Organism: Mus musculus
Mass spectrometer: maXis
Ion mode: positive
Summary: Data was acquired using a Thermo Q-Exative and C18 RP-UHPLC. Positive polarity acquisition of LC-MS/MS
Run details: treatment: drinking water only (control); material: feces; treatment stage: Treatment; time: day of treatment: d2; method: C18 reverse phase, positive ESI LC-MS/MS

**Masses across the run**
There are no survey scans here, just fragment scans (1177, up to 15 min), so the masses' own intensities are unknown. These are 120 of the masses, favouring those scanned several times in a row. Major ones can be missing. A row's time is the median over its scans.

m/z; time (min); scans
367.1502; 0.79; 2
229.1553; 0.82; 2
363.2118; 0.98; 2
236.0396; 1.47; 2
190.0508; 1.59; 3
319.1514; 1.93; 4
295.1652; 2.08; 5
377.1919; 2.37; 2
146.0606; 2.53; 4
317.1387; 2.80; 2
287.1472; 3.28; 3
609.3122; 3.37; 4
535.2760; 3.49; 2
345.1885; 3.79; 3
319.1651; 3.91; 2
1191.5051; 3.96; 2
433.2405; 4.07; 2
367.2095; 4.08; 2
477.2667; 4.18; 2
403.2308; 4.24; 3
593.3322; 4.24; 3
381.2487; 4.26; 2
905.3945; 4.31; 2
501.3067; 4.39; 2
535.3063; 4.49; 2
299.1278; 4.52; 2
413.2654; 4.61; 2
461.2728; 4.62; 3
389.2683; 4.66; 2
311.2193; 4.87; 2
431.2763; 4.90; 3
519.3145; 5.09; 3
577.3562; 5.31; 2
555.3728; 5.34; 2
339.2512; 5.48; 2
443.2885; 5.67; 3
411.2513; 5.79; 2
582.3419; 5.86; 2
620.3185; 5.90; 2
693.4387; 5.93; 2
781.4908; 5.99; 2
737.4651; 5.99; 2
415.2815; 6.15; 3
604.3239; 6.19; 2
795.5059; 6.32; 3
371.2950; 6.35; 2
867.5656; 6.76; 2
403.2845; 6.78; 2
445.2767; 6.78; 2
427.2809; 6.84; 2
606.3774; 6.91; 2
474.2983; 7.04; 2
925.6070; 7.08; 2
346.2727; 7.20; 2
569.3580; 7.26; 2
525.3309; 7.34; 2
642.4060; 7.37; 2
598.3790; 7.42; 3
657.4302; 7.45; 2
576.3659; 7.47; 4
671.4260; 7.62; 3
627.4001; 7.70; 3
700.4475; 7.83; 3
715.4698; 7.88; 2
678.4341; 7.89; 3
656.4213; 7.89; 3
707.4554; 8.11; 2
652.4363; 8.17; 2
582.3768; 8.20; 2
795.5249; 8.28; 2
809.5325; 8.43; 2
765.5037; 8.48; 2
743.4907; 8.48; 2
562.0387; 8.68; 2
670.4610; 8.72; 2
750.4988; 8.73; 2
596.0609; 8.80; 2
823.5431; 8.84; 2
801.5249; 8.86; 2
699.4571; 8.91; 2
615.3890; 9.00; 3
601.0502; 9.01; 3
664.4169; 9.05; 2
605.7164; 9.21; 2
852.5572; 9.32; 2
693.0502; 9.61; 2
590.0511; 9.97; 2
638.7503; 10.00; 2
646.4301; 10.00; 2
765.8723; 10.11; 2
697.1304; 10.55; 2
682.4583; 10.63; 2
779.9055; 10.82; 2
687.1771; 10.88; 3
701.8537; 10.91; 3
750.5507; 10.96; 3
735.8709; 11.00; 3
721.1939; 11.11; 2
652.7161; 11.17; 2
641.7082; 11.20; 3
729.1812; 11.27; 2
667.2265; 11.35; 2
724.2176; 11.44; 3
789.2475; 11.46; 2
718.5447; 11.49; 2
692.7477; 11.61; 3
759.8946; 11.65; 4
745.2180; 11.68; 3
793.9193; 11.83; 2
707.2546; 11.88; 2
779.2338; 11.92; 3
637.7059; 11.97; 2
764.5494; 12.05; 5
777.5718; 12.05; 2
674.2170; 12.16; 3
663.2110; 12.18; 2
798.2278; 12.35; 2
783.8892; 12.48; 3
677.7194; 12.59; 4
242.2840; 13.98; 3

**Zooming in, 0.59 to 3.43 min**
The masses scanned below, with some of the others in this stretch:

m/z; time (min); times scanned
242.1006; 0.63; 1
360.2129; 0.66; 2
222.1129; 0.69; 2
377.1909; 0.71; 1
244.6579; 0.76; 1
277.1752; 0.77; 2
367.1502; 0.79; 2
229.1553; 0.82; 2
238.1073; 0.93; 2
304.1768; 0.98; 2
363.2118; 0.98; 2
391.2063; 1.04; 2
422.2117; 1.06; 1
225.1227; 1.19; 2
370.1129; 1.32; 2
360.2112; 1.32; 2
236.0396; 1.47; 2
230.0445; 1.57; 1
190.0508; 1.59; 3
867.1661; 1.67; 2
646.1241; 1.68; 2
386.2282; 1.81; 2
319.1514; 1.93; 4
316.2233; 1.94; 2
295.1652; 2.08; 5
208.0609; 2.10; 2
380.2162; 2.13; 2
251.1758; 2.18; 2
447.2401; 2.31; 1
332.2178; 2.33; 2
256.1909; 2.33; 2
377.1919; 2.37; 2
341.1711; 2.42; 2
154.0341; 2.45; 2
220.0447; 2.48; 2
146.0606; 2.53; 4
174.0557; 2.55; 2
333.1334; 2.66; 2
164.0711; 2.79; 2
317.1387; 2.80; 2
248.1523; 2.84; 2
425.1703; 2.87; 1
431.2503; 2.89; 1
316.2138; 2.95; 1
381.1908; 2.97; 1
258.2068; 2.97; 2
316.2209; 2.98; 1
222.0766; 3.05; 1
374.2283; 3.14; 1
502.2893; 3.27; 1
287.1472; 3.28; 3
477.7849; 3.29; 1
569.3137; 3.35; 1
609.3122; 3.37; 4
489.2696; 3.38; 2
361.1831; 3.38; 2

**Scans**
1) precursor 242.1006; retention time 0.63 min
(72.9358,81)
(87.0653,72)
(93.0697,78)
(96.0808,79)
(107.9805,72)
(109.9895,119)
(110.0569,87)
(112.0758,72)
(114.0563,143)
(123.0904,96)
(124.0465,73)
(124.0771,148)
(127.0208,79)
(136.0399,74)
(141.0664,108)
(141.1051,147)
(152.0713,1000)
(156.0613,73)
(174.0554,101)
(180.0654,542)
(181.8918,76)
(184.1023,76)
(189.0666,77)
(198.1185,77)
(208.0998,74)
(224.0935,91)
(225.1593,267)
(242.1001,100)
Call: Best ion formula, uncertain: C9H17NNaO5+. Another ion of the same compound would help confirm this.

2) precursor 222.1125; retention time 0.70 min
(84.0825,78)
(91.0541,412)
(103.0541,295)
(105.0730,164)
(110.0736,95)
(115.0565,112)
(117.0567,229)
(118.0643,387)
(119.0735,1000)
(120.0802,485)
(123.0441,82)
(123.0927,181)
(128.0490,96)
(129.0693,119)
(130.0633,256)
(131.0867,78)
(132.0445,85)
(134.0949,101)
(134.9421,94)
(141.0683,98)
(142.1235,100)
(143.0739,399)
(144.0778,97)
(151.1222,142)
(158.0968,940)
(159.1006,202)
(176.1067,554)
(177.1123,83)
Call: Tentatively 2-(2-oxopropylamino)-3-phenylpropanoic acid, CC(=O)CNC(Cc1ccccc1)C(=O)O (C12H15NO3, [M+H]+). Estimated probability 0.60.
Peak assignments: m/z 91.0541 C7H7+; m/z 103.0541 C8H7+; m/z 117.0567 C8H7N+•; m/z 118.0643 C8H8N+; m/z 119.0735 C8H9N+•; m/z 120.0802 C8H10N+; m/z 123.0441 C7H7O2+ (loss of C5H9NO); m/z 128.0490 C9H6N+; m/z 129.0693 C10H9+ (loss of C2H7NO3); m/z 131.0867 C10H11+ (loss of C2H5NO3); m/z 132.0445 C8H6NO+ (loss of C4H10O2); m/z 143.0739 C10H9N+•; m/z 158.0968 C11H12N+ (loss of CH2O2 + H2O); m/z 176.1067 C11H14NO+ (loss of CH2O2)
Candidates for C12H15NO3 [M+H]+, with the chance of each: 2-(2-oxopropylamino)-3-phenylpropanoic acid, CC(=O)CNC(Cc1ccccc1)C(=O)O: 0.60; none of these: 0.40

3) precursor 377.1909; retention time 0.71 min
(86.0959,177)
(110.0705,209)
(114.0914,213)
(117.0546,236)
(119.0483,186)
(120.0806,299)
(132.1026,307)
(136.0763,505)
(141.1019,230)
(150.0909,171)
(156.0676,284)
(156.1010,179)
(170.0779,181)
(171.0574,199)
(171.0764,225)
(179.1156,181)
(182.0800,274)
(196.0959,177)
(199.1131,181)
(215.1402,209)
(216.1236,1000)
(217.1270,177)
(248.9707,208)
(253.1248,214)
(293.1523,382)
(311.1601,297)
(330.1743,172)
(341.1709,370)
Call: Likely formula C16H28N2O8 ([M+H]+, ion C16H29N2O8+). A better scan would help confirm this. Estimated probability 0.71.
Peak assignments: m/z 86.0959 C5H12N+; m/z 114.0914 C6H12NO+; m/z 117.0546 C5H9O3+; m/z 119.0483 C8H7O+; m/z 120.0806 C8H10N+; m/z 132.1026 C6H14NO2+; m/z 136.0763 C8H10NO+; m/z 141.1019 C7H13N2O+; m/z 150.0909 C9H12NO+; m/z 156.0676 C10H8N2+•; m/z 156.1010 C8H14NO2+; m/z 171.0764 C7H11N2O3+; m/z 196.0959 C10H14NO3+; m/z 199.1131 C14H15O+; m/z 215.1402 C10H19N2O3+; m/z 216.1236 C10H18NO4+; m/z 311.1601 C15H23N2O5+; m/z 341.1709 C16H25N2O6+ (loss of 2 H2O)
Candidates for C16H28N2O8 [M+H]+, with the chance of each: O=C(O)CCN(CCCCN(CCC(=O)O)CCC(=O)O)CCC(=O)O: 0.26; none of these: 0.74

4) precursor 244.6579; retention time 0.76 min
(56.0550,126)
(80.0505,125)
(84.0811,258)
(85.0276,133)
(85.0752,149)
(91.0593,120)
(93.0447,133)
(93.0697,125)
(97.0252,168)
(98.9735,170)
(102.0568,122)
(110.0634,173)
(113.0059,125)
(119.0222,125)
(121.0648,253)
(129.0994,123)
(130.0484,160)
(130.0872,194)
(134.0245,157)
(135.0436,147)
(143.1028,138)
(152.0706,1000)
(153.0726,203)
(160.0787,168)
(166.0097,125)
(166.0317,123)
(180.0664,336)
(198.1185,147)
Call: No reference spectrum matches. No formula scored well.

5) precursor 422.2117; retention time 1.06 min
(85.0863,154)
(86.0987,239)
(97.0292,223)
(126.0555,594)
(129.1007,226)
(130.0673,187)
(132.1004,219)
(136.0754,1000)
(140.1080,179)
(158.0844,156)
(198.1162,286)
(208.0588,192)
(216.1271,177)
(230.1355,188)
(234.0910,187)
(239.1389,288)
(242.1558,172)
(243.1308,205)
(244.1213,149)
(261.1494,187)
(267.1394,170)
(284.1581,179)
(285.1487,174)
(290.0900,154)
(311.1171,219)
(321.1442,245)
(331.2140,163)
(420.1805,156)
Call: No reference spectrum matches. No formula scored well. Fragments with one fitting formula: 140.1080 C8H14NO+, 126.0555 C6H8NO2+, 97.0292 C5H5O2+.

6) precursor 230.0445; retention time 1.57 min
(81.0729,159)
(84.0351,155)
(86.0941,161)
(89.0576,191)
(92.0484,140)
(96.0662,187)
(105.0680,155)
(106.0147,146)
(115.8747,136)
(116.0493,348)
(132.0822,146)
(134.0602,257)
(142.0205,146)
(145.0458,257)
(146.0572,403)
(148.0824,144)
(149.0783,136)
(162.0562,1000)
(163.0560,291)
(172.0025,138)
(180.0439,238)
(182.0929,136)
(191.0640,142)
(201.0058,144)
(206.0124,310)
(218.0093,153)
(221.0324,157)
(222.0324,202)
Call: Best ion formula, uncertain: C12H8NO4+. Some main peaks are unassigned, so the spectrum may be mixed.

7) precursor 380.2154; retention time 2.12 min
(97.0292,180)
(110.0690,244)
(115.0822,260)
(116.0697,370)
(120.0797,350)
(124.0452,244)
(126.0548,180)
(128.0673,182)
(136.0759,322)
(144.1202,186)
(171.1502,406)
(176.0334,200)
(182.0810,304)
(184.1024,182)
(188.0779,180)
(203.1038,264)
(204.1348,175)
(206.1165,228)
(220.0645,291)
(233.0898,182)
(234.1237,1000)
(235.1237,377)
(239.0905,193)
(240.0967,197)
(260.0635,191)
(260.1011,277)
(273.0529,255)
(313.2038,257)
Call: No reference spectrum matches. No formula scored well. Fragments with one fitting formula: 171.1502 C9H19N2O+, 116.0697 C5H10NO2+, 97.0292 C5H5O2+.

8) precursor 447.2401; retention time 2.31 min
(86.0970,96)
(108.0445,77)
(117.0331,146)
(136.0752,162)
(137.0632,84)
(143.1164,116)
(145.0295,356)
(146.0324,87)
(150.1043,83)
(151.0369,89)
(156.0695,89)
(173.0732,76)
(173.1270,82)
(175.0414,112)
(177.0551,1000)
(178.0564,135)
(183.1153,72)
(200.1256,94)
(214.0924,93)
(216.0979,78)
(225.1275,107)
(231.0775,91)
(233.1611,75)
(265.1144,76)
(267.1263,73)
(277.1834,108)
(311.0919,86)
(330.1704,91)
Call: Best ion formula, uncertain: C18H35N6O5S+. This spectrum alone may not be enough to confirm it. Estimated probability 0.65.
Peak assignments: m/z 86.0970 C5H12N+; m/z 108.0445 C6H6NO+; m/z 117.0331 C8H5O+; m/z 136.0752 C8H10NO+; m/z 137.0632 C5H13O2S+; m/z 214.0924 C7H12N5O3+; m/z 216.0979 C8H14N3O4+; m/z 233.1611 C9H21N4O3+; m/z 277.1834 C14H29O3S+

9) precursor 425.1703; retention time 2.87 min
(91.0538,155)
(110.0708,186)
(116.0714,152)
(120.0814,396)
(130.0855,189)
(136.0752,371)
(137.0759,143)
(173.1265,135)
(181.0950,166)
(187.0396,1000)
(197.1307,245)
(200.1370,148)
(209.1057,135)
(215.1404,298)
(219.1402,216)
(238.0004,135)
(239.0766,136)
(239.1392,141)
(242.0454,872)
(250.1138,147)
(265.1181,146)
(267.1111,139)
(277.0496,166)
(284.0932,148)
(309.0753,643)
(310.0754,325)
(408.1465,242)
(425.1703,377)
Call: Best ion formula, uncertain: C23H25N2O6+. Estimated probability 0.67.
Peak assignments: m/z 91.0538 C7H7+; m/z 116.0714 C5H10NO2+; m/z 120.0814 C8H10N+; m/z 130.0855 C6H12NO2+; m/z 136.0752 C8H10NO+; m/z 187.0396 C11H7O3+; m/z 209.1057 C11H15NO3+•; m/z 239.1392 C12H19N2O3+; m/z 242.0454 C13H8NO4+; m/z 265.1181 C13H17N2O4+; m/z 267.1111 C13H17NO5+•; m/z 277.0496 C17H9O4+; m/z 284.0932 C16H14NO4+; m/z 309.0753 C18H13O5+; m/z 408.1465 C23H22NO6+ (loss of NH3); m/z 425.1703 C23H25N2O6+ (precursor)

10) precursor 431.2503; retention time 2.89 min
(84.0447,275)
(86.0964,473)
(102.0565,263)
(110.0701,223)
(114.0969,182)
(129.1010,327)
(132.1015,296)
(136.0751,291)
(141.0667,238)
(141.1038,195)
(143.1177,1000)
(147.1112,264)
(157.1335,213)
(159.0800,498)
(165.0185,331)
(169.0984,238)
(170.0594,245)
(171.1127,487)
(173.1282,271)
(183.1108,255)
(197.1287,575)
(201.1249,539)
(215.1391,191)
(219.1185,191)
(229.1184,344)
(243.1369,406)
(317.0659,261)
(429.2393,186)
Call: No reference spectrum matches. No formula scored well. Fragments with one fitting formula: 86.0964 C5H12N+, 84.0447 C4H6NO+. Often a marker: 86.0964 (leucine or isoleucine immonium), 84.0447 (glutamate or glutamine fragment); isomers are possible.

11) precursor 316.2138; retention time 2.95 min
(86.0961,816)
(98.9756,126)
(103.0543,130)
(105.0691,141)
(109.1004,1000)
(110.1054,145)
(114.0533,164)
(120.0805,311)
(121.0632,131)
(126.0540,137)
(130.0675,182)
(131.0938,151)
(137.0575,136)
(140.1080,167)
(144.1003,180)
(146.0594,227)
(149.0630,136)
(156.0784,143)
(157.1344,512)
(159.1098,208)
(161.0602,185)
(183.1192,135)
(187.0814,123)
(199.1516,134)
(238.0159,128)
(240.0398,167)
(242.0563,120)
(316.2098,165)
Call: Best ion formula, uncertain: C16H30NO5+. This spectrum alone may not be enough to confirm it.

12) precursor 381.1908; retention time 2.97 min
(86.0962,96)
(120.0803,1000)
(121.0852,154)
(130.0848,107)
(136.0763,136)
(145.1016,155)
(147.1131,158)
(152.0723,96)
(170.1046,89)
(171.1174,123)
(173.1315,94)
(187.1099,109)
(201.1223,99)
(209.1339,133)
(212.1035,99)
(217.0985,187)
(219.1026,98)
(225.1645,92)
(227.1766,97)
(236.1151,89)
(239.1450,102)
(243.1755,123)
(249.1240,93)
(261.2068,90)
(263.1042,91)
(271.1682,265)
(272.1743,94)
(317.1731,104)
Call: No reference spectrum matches. No formula scored well. Fragments with one fitting formula: 171.1174 C13H15+, 145.1016 C11H13+, 136.0763 C8H10NO+, 120.0803 C8H10N+, 86.0962 C5H12N+. Often a marker: 120.0803 (phenylalanine immonium); isomers are possible.

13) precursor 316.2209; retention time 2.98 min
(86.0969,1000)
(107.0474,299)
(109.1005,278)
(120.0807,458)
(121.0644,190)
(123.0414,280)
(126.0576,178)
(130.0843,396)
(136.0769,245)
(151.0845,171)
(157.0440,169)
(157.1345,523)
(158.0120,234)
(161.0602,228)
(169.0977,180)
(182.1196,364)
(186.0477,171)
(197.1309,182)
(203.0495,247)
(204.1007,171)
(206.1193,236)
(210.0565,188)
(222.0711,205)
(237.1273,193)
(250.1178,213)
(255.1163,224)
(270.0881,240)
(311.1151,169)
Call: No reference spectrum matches. No formula scored well. Fragments with one fitting formula: 86.0969 C5H12N+. Often a marker: 86.0969 (leucine or isoleucine immonium); isomers are possible.

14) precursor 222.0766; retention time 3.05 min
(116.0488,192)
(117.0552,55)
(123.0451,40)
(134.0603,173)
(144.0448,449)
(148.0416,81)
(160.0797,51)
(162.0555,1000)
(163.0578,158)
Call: Likely formula C11H11NO4 ([M+H]+, ion C11H12NO4+). Estimated probability 0.94. Likely class: Indoles and derivatives.
Peak assignments: m/z 116.0488 C8H6N+; m/z 117.0552 C5H9O3+; m/z 123.0451 C7H7O2+ (loss of C4H5NO2); m/z 134.0603 C8H8NO+ (loss of C3H4O3); m/z 144.0448 C9H6NO+ (loss of C2H6O3); m/z 162.0555 C9H8NO2+ (loss of C2H4O2)
Candidates for C11H11NO4 [M+H]+, with the chance of each: Methyl 5-hydroxyoxindole-3-acetate, COC(=O)CC1C(=O)Nc2ccc(O)cc21: 0.11; 3,5-dihydroxy-3-(2-oxopropyl)-1H-indol-2-one, CC(=O)CC1(O)C(=O)Nc2ccc(O)cc21: 0.05; none of these: 0.84

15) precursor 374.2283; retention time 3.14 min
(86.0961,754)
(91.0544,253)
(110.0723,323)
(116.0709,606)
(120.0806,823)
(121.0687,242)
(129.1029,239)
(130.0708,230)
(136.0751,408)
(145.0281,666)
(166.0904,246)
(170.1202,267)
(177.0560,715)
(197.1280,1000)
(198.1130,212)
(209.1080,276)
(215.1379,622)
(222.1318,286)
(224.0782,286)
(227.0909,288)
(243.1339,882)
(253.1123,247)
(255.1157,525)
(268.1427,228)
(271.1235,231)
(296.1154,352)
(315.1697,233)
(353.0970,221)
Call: Best ion formula, uncertain: C17H32N3O6+. Estimated probability 0.55.
Peak assignments: m/z 86.0961 C5H12N+; m/z 91.0544 C7H7+; m/z 110.0723 C5H8N3+; m/z 116.0709 C5H10NO2+; m/z 120.0806 C8H10N+; m/z 129.1029 C6H13N2O+; m/z 136.0751 C8H10NO+; m/z 145.0281 C9H5O2+; m/z 177.0560 C10H9O3+; m/z 197.1280 C10H17N2O2+; m/z 198.1130 C10H16NO3+; m/z 215.1379 C10H19N2O3+; m/z 227.0909 C11H15O5+; m/z 243.1339 C11H19N2O4+; m/z 268.1427 C13H20N2O4+•; m/z 315.1697 C15H25NO6+•
Candidates for C17H31N3O6 [M+H]+, with the chance of each: Glu-Ile-Leu, CCC(C)C(NC(=O)C(N)CCC(=O)O)C(=O)NC(CC(C)C)C(=O)O: 0.06; Leu-Glu-Leu, CC(C)CC(N)C(=O)NC(CCC(=O)O)C(=O)NC(CC(C)C)C(=O)O: 0.04; Glu-Leu-Ile, CCC(C)C(NC(=O)C(CC(C)C)NC(=O)C(N)CCC(=O)O)C(=O)O: 0.04; none of these: 0.86

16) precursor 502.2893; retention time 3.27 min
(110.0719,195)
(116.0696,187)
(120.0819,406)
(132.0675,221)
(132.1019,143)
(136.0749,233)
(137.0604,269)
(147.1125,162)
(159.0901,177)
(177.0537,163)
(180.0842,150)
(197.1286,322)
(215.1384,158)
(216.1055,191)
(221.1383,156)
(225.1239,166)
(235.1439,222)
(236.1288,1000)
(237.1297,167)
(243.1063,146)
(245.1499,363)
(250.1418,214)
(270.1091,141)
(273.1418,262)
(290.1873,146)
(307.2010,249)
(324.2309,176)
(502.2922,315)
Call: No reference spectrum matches. No formula scored well. Fragments with one fitting formula: 147.1125 C6H15N2O2+, 120.0819 C8H10N+. Often a marker: 120.0819 (phenylalanine immonium); isomers are possible.

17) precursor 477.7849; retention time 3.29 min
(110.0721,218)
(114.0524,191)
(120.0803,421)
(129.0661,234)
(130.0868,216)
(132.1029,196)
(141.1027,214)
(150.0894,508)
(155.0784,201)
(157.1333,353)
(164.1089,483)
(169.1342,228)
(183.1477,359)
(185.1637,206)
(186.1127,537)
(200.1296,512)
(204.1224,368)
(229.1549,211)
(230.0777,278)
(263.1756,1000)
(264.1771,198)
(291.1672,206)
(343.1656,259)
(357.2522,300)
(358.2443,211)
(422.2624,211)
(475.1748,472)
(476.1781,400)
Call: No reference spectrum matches. No formula scored well. Fragments with one fitting formula: 132.1029 C6H14NO2+, 130.0868 C6H12NO2+, 120.0803 C8H10N+. Often a marker: 120.0803 (phenylalanine immonium); isomers are possible.

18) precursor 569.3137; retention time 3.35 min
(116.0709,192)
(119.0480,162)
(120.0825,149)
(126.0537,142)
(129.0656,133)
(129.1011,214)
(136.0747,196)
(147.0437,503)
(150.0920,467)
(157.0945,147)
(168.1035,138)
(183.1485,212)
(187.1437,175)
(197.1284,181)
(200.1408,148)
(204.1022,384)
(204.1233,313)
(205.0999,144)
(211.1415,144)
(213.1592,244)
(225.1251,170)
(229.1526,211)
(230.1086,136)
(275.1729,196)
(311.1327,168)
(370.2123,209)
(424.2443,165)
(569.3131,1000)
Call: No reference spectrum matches. No formula scored well. Fragments with one fitting formula: 150.0920 C9H12NO+, 129.0656 C5H9N2O2+, 116.0709 C5H10NO2+.

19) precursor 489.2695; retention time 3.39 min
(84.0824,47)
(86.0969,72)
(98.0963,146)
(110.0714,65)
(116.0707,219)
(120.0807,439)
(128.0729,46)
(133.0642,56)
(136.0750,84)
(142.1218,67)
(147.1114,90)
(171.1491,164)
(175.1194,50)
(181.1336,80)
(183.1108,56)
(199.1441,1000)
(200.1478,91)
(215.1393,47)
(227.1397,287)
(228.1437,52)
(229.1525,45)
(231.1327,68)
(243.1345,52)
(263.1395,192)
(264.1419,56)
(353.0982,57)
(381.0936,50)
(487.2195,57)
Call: Best ion formula, uncertain: C25H37N4O6+. Estimated probability 0.64.
Peak assignments: m/z 86.0969 C5H12N+; m/z 98.0963 C6H12N+; m/z 110.0714 C5H8N3+; m/z 116.0707 C5H10NO2+; m/z 120.0807 C8H10N+; m/z 133.0642 C9H9O+; m/z 136.0750 C8H10NO+; m/z 171.1491 C9H19N2O+; m/z 175.1194 C6H15N4O2+; m/z 181.1336 C10H17N2O+; m/z 199.1441 C10H19N2O2+; m/z 215.1393 C10H19N2O3+; m/z 227.1397 C11H19N2O3+; m/z 231.1327 C10H19N2O4+; m/z 243.1345 C11H19N2O4+; m/z 263.1395 C14H19N2O3+

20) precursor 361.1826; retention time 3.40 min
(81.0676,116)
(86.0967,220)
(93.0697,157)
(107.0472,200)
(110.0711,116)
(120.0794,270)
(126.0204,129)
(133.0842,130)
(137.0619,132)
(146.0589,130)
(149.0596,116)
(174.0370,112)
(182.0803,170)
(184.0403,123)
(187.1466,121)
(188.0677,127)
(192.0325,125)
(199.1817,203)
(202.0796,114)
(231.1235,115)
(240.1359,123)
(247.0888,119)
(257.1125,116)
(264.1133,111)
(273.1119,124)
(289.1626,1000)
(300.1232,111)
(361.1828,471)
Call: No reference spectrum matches. No formula scored well. Fragments with one fitting formula: 93.0697 C7H9+, 86.0967 C5H12N+. Often a marker: 86.0967 (leucine or isoleucine immonium); isomers are possible.

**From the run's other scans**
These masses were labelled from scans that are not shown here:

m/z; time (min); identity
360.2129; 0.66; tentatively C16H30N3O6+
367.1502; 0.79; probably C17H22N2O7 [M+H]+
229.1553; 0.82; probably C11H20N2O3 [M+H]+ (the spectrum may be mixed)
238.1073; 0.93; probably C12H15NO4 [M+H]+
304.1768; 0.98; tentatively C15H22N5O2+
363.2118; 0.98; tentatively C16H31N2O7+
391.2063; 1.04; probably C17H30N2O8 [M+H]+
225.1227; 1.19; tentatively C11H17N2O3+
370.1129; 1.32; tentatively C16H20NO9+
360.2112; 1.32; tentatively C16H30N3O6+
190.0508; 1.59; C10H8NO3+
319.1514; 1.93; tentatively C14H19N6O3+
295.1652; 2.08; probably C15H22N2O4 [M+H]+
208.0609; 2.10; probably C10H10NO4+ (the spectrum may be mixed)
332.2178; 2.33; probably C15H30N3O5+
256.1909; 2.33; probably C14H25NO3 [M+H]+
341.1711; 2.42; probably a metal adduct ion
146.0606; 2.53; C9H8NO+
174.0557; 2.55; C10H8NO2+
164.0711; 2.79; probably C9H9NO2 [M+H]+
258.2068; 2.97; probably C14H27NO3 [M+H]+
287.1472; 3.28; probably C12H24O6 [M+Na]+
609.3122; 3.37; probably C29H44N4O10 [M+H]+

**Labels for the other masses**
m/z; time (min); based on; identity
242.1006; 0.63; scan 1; tentatively C9H17NNaO5+
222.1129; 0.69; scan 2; tentatively 2-(2-oxopropylamino)-3-phenylpropanoic acid, C12H15NO3 [M+H]+
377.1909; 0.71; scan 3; probably C16H28N2O8 [M+H]+
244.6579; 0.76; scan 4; no label
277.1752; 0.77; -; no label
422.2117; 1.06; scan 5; no label
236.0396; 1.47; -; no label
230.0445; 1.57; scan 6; tentatively C12H8NO4+ (the spectrum may be mixed)
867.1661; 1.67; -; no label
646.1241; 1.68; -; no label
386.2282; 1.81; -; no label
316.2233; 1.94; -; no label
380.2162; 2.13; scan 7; no label
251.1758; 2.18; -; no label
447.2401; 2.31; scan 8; tentatively C18H35N6O5S+
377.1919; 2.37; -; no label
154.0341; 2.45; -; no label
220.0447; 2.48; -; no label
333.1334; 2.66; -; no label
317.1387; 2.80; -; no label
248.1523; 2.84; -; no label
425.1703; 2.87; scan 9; tentatively C23H25N2O6+
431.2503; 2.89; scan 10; no label
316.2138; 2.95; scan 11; tentatively C16H30NO5+
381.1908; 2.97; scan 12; no label
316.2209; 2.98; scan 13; no label
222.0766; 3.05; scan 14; probably C11H11NO4 [M+H]+
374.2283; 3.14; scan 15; tentatively C17H32N3O6+
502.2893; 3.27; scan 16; no label
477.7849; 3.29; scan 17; no label
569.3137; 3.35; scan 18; no label
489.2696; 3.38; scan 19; tentatively C25H37N4O6+
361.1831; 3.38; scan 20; no label